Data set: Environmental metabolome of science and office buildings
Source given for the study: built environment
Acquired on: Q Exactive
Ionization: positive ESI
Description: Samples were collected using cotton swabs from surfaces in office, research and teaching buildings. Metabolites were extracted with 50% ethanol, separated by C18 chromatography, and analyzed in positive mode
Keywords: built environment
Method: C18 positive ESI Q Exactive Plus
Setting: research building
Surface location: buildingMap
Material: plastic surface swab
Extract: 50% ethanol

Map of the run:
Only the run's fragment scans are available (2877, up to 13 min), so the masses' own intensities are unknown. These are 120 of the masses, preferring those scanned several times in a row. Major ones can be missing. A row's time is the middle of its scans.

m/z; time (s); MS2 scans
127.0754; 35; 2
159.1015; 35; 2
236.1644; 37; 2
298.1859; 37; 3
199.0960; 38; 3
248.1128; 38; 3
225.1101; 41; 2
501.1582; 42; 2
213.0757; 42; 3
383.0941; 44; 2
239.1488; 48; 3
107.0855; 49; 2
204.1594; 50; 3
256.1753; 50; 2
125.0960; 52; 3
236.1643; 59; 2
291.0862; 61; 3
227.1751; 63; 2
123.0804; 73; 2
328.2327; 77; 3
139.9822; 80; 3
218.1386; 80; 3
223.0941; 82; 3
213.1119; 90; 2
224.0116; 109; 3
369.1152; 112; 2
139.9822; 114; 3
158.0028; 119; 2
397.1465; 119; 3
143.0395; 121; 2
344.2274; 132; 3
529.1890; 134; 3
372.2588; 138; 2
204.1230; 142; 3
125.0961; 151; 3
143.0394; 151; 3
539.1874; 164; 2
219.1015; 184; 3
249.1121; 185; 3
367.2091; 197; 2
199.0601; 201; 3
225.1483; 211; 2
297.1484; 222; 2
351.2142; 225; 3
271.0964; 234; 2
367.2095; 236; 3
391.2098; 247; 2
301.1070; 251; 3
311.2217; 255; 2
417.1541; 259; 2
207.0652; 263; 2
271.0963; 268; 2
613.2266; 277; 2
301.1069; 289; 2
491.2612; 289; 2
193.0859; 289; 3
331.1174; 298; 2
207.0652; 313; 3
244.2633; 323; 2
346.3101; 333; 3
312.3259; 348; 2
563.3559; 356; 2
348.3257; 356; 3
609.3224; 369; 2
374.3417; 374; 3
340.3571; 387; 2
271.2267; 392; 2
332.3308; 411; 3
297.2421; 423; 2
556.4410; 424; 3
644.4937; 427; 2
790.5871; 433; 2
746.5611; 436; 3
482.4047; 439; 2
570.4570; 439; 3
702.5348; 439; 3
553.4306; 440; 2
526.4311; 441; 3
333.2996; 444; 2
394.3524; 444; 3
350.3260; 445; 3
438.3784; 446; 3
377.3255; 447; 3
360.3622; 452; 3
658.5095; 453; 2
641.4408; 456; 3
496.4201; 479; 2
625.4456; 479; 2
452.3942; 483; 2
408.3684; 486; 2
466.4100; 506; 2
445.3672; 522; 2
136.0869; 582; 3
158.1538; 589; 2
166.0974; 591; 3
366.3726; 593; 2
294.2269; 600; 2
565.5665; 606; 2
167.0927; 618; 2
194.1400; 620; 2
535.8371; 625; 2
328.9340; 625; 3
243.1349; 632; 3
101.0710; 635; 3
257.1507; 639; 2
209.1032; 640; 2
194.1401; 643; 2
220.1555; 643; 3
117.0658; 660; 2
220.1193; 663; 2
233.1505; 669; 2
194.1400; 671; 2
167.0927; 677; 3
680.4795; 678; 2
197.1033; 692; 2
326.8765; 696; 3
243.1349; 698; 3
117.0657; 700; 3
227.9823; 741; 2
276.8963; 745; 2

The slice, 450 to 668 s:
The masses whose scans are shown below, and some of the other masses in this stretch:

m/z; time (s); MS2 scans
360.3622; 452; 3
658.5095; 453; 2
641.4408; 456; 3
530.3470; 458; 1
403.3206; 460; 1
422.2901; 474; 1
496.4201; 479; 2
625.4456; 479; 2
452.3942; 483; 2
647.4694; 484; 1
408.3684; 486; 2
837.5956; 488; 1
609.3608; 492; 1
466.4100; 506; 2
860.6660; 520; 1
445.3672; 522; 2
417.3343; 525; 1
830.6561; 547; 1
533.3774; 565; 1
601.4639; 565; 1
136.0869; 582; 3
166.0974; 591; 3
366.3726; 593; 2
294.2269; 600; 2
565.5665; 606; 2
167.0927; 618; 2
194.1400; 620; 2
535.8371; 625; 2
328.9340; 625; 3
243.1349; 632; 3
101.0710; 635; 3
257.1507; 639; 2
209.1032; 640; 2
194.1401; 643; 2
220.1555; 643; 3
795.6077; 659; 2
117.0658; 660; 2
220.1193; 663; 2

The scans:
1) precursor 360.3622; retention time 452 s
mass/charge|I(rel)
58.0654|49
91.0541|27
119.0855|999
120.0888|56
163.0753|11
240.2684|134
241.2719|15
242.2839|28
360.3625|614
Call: [M]+ of C25H46N; a weak lead is (4-ethylphenyl)methyl-dimethyl-tetradecylazanium, CCCCCCCCCCCCCC[N+](C)(C)Cc1ccc(CC)cc1 or something close to it. Confidence 0.62. Likely class: Benzene and substituted derivatives.
Assigned peaks: 58.0654 C3H8N+ | 119.0855 C9H11+ | 240.2684 C16H34N+ | 360.3625 C25H46N+ (precursor)

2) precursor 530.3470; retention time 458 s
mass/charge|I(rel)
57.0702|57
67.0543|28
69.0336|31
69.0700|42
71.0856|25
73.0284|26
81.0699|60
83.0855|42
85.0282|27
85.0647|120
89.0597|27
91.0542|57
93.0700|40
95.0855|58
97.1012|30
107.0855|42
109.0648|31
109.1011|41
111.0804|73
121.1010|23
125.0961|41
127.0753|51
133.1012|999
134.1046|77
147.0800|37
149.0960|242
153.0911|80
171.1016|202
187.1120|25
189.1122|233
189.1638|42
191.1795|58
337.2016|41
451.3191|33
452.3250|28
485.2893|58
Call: Ion formula C31H48NO6+; adduct and structure open. Confidence 0.97. Likely class: Benzene and substituted derivatives.
Assigned peaks: 57.0702 C4H9+ | 69.0700 C5H9+ | 81.0699 C6H9+ | 83.0855 C6H11+ | 85.0647 C5H9O+ | 91.0542 C7H7+ | 95.0855 C7H11+ | 107.0855 C8H11+ | 109.1011 C8H13+ | 111.0804 C7H11O+ | 125.0961 C8H13O+ | 127.0753 C7H11O2+ | 133.1012 C10H13+ | 149.0960 C10H13O+ | 153.0911 C9H13O2+ | 171.1016 C9H15O3+ | 189.1122 C9H17O4+ | 189.1638 C14H21+ | 191.1795 C14H23+ | 337.2016 C19H29O5+ | 485.2893 C29H41O6+ loss of C2H7N

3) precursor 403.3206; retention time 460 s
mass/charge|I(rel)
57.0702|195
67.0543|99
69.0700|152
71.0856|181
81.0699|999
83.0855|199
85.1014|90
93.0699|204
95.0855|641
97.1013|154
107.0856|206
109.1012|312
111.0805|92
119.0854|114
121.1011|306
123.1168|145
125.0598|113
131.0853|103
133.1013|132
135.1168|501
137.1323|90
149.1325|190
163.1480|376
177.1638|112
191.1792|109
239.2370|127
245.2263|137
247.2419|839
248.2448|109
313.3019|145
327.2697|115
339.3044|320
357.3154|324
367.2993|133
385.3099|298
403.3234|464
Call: Ion formula C26H43O3+; adduct and structure open. Confidence 1.00.
Assigned peaks: 57.0702 C4H9+ | 67.0543 C5H7+ | 69.0700 C5H9+ | 71.0856 C5H11+ | 81.0699 C6H9+ | 83.0855 C6H11+ | 85.1014 C6H13+ | 93.0699 C7H9+ | 95.0855 C7H11+ | 97.1013 C7H13+ | 107.0856 C8H11+ | 109.1012 C8H13+ | 111.0805 C7H11O+ | 119.0854 C9H11+ | 121.1011 C9H13+ | 123.1168 C9H15+ | 125.0598 C7H9O2+ | 131.0853 C10H11+ | 133.1013 C10H13+ | 135.1168 C10H15+ | 137.1323 C10H17+ | 149.1325 C11H17+ | 163.1480 C12H19+ | 177.1638 C13H21+ | 191.1792 C14H23+ | 239.2370 C16H31O+ | 245.2263 C18H29+ | 247.2419 C18H31+ | 339.3044 C25H39+ loss of CH2O2 + H2O | 357.3154 C25H41O+ loss of CH2O2 | 367.2993 C26H39O+ loss of 2 H2O | 385.3099 C26H41O2+ loss of H2O | 403.3234 C26H43O3+ (precursor)

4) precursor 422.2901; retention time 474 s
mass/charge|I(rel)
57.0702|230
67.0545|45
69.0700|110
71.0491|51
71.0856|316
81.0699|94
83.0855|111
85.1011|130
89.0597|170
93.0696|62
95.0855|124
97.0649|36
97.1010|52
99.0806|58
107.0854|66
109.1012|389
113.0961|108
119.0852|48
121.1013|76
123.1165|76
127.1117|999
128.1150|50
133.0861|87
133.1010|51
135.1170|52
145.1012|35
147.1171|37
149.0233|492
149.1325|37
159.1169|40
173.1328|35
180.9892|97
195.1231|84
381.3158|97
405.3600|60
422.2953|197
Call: Ion formula C24H40NO5+; adduct and structure open. Confidence 0.94.
Assigned peaks: 57.0702 C4H9+ | 67.0545 C5H7+ | 69.0700 C5H9+ | 71.0491 C4H7O+ | 71.0856 C5H11+ | 81.0699 C6H9+ | 83.0855 C6H11+ | 85.1011 C6H13+ | 93.0696 C7H9+ | 95.0855 C7H11+ | 97.1010 C7H13+ | 99.0806 C6H11O+ | 107.0854 C8H11+ | 109.1012 C8H13+ | 113.0961 C7H13O+ | 119.0852 C9H11+ | 121.1013 C9H13+ | 123.1165 C9H15+ | 127.1117 C8H15O+ | 133.1010 C10H13+ | 135.1170 C10H15+ | 149.0233 C8H5O3+ | 195.1231 C8H19O5+

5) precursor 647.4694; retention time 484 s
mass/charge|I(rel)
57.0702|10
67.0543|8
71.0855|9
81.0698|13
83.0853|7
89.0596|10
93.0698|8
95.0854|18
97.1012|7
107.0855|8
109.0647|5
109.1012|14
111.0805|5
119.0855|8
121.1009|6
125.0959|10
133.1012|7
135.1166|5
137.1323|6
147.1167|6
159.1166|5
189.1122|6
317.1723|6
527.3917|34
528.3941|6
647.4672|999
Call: C33H68NaO10+; most likely C33H68O10 as [M+Na]+. No structure assigned. Confidence 0.90. Likely class: Organooxygen compounds. Another ion of the same compound would help confirm this.
Assigned peaks: 57.0702 C4H9+ | 67.0543 C5H7+ | 71.0855 C5H11+ | 81.0698 C6H9+ | 83.0853 C6H11+ | 89.0596 C4H9O2+ | 93.0698 C7H9+ | 95.0854 C7H11+ | 97.1012 C7H13+ | 107.0855 C8H11+ | 109.0647 C7H9O+ | 109.1012 C8H13+ | 111.0805 C7H11O+ | 119.0855 C9H11+ | 121.1009 C9H13+ | 125.0959 C8H13O+ | 133.1012 C10H13+ | 135.1166 C10H15+ | 137.1323 C10H17+ | 147.1167 C11H15+ | 159.1166 C12H15+ | 189.1122 C9H17O4+ | 527.3917 C28H56NaO7+ | 647.4672 C33H68NaO10+ (precursor)

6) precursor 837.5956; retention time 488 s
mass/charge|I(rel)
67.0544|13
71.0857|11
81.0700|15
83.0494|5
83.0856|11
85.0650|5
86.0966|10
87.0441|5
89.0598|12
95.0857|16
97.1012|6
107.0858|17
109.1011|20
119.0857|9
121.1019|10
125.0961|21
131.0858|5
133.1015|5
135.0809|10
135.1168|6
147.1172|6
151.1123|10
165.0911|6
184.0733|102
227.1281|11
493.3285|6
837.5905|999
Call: By mass alone: 165.0911 C10H13O2+, 147.1172 C11H15+, 135.1168 C10H15+, 135.0809 C9H11O+, 133.1015 C10H13+, 131.0858 C10H11+, 125.0961 C8H13O+, 119.0857 C9H11+, 109.1011 C8H13+, 107.0858 C8H11+, 97.1012 C7H13+, 95.0857 C7H11+, 89.0598 C4H9O2+, 86.0966 C5H12N+, 83.0856 C6H11+, 83.0494 C5H7O+, 81.0700 C6H9+, 71.0857 C5H11+, 67.0544 C5H7+.

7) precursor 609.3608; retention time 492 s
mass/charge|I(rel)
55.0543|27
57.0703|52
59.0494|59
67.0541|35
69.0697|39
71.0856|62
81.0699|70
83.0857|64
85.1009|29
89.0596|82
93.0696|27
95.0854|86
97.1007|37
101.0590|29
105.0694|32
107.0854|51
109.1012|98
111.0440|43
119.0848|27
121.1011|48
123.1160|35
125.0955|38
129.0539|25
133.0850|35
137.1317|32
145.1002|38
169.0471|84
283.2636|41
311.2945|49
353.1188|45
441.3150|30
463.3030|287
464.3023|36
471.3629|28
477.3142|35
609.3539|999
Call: Ranked ion formulas (unconfirmed): C31H54NaO10+ 0.34. Losses from the precursor: C6H10O4 to 463.3030. By mass alone: 121.1011 C9H13+, 111.0440 C6H7O2+, 109.1012 C8H13+, 107.0854 C8H11+, 105.0694 C8H9+, 97.1007 C7H13+, 95.0854 C7H11+, 93.0696 C7H9+, 89.0596 C4H9O2+, 85.1009 C6H13+, 83.0857 C6H11+, 81.0699 C6H9+, 71.0856 C5H11+, 69.0697 C5H9+, 67.0541 C5H7+, 59.0494 C3H7O+, 57.0703 C4H9+, 55.0543 C4H7+. Often a marker: 89.0596 (polyethylene glycol unit); isomers are possible.

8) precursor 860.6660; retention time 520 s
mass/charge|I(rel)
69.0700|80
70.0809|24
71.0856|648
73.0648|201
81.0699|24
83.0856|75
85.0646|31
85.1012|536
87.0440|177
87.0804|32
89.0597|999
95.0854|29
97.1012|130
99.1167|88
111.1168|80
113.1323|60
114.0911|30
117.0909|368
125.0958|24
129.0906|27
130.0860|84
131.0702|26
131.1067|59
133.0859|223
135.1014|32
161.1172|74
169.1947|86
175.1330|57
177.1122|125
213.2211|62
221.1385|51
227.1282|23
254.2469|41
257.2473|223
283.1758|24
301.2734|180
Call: [M+NH4]+ of C44H90O14; a weak lead is CCCCCCCCCCCCCCCCCCOCCOCCOCCOCCOCCOCCOCCOCCOCCOCCOCCOCCOCCO or something close to it. Confidence 0.51. Likely class: Organooxygen compounds.
Assigned peaks: 69.0700 C5H9+ | 71.0856 C5H11+ | 73.0648 C4H9O+ | 83.0856 C6H11+ | 85.1012 C6H13+ | 87.0440 C4H7O2+ | 89.0597 C4H9O2+ | 97.1012 C7H13+ | 99.1167 C7H15+ | 111.1168 C8H15+ | 113.1323 C8H17+ | 117.0909 C6H13O2+ | 131.1067 C7H15O2+ | 133.0859 C6H13O3+ | 161.1172 C8H17O3+ | 169.1947 C12H25+ | 175.1330 C9H19O3+ | 177.1122 C8H17O4+ | 213.2211 C14H29O+ | 221.1385 C10H21O5+ | 254.2469 C16H32NO+ | 257.2473 C16H33O2+ | 301.2734 C18H37O3+

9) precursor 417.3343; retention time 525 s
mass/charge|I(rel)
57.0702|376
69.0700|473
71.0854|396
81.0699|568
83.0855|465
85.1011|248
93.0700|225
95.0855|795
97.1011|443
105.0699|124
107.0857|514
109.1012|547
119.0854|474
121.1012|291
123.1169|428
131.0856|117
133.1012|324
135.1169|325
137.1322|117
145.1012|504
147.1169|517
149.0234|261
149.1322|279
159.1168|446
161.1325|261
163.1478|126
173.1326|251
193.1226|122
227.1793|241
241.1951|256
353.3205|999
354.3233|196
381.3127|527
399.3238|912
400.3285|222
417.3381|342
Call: C27H45O3+; most likely C27H44O3 as [M+H]+. No structure assigned. Confidence 0.90. Likely class: Steroids and steroid derivatives.
Assigned peaks: 57.0702 C4H9+ | 69.0700 C5H9+ | 71.0854 C5H11+ | 81.0699 C6H9+ | 83.0855 C6H11+ | 85.1011 C6H13+ | 93.0700 C7H9+ | 95.0855 C7H11+ | 97.1011 C7H13+ | 105.0699 C8H9+ | 107.0857 C8H11+ | 109.1012 C8H13+ | 119.0854 C9H11+ | 121.1012 C9H13+ | 123.1169 C9H15+ | 131.0856 C10H11+ | 133.1012 C10H13+ | 135.1169 C10H15+ | 137.1322 C10H17+ | 145.1012 C11H13+ | 147.1169 C11H15+ | 149.0234 C8H5O3+ | 149.1322 C11H17+ | 159.1168 C12H15+ | 161.1325 C12H17+ | 163.1478 C12H19+ | 173.1326 C13H17+ | 193.1226 C12H17O2+ | 227.1793 C17H23+ | 241.1951 C18H25+ | 353.3205 C26H41+ loss of CH2O2 + H2O | 417.3381 C27H45O3+ (precursor)

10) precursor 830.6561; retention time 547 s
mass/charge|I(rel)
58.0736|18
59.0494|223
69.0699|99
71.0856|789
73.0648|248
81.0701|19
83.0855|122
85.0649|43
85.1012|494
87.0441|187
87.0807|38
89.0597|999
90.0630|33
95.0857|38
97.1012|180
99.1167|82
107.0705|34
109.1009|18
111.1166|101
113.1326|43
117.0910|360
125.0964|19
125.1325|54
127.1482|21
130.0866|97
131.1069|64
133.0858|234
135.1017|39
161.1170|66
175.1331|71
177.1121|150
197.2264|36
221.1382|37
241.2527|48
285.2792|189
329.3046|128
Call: Tentative composition C43H92NO13+. Confidence 0.70.
Assigned peaks: 59.0494 C3H7O+ | 69.0699 C5H9+ | 71.0856 C5H11+ | 73.0648 C4H9O+ | 83.0855 C6H11+ | 85.0649 C5H9O+ | 85.1012 C6H13+ | 87.0441 C4H7O2+ | 89.0597 C4H9O2+ | 97.1012 C7H13+ | 99.1167 C7H15+ | 111.1166 C8H15+ | 113.1326 C8H17+ | 117.0910 C6H13O2+ | 125.1325 C9H17+ | 131.1069 C7H15O2+ | 133.0858 C6H13O3+ | 161.1170 C8H17O3+ | 175.1331 C9H19O3+ | 177.1121 C8H17O4+ | 241.2527 C16H33O+ | 285.2792 C18H37O2+ | 329.3046 C20H41O3+

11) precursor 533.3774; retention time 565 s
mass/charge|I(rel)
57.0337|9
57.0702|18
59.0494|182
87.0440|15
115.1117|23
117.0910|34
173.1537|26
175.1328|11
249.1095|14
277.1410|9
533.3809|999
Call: By mass alone: 173.1537 C10H21O2+, 117.0910 C6H13O2+, 115.1117 C7H15O+, 87.0440 C4H7O2+, 59.0494 C3H7O+, 57.0702 C4H9+, 57.0337 C3H5O+.

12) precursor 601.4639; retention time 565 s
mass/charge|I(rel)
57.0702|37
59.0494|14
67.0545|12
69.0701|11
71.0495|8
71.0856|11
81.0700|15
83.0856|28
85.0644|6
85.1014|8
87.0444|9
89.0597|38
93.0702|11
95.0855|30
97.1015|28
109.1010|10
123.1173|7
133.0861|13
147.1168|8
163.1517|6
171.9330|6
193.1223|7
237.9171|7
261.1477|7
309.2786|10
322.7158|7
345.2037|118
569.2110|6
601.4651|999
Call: C32H66NaO8+; most likely C32H66O8 as [M+Na]+. No structure assigned. Confidence 0.91. Likely class: Organooxygen compounds. Another ion of the same compound would help confirm this.
Assigned peaks: 57.0702 C4H9+ | 59.0494 C3H7O+ | 67.0545 C5H7+ | 69.0701 C5H9+ | 71.0495 C4H7O+ | 71.0856 C5H11+ | 81.0700 C6H9+ | 83.0856 C6H11+ | 85.0644 C5H9O+ | 85.1014 C6H13+ | 87.0444 C4H7O2+ | 93.0702 C7H9+ | 95.0855 C7H11+ | 97.1015 C7H13+ | 109.1010 C8H13+ | 123.1173 C9H15+ | 147.1168 C11H15+ | 193.1223 C12H17O2+ | 309.2786 C20H37O2+ | 601.4651 C32H66NaO8+ (precursor)

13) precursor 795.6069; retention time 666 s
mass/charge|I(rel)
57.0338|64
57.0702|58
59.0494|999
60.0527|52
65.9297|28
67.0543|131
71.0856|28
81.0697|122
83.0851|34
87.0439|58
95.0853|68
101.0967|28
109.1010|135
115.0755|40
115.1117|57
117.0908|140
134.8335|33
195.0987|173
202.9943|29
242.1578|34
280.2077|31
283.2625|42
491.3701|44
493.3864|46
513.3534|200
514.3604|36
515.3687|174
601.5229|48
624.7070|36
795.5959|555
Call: By mass alone: 117.0908 C6H13O2+, 115.1117 C7H15O+, 109.1010 C8H13+, 95.0853 C7H11+, 87.0439 C4H7O2+, 81.0697 C6H9+, 67.0543 C5H7+, 59.0494 C3H7O+, 57.0702 C4H9+, 57.0338 C3H5O+.

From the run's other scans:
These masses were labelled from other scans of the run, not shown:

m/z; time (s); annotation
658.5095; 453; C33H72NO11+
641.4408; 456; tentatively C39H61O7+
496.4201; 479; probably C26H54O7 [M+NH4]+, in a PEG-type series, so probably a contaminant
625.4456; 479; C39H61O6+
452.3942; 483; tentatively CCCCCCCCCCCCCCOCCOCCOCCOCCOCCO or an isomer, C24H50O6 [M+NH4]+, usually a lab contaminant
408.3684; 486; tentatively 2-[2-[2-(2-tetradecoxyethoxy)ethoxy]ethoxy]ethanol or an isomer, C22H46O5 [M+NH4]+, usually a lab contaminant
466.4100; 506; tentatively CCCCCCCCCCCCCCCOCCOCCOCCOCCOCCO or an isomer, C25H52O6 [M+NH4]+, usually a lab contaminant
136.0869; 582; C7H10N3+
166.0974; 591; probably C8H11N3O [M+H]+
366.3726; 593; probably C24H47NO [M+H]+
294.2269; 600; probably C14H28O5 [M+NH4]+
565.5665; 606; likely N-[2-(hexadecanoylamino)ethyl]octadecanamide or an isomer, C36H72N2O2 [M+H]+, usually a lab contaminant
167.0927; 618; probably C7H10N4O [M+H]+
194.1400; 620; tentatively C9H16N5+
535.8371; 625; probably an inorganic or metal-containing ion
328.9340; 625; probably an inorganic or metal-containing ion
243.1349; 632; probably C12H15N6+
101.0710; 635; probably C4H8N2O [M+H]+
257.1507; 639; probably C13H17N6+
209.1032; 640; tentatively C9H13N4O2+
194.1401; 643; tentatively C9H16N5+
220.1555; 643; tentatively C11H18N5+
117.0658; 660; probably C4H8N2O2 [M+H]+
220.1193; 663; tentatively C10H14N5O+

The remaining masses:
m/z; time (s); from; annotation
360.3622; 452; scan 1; tentatively (4-ethylphenyl)methyl-dimethyl-tetradecylazanium or an isomer, C25H46N [M]+, usually a lab contaminant
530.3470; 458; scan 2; C31H48NO6+
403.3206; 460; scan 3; C26H43O3+
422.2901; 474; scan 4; C24H40NO5+
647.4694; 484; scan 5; probably C33H68O10 [M+Na]+
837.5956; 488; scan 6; no label
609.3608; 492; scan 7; no label
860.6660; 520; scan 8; tentatively CCCCCCCCCCCCCCCCCCOCCOCCOCCOCCOCCOCCOCCOCCOCCOCCOCCOCCOCCO or an isomer, C44H90O14 [M+NH4]+, usually a lab contaminant
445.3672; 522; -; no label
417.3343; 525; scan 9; probably C27H44O3 [M+H]+
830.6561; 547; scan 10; tentatively C43H92NO13+
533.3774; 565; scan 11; no label
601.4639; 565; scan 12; probably C32H66O8 [M+Na]+
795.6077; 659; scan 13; no label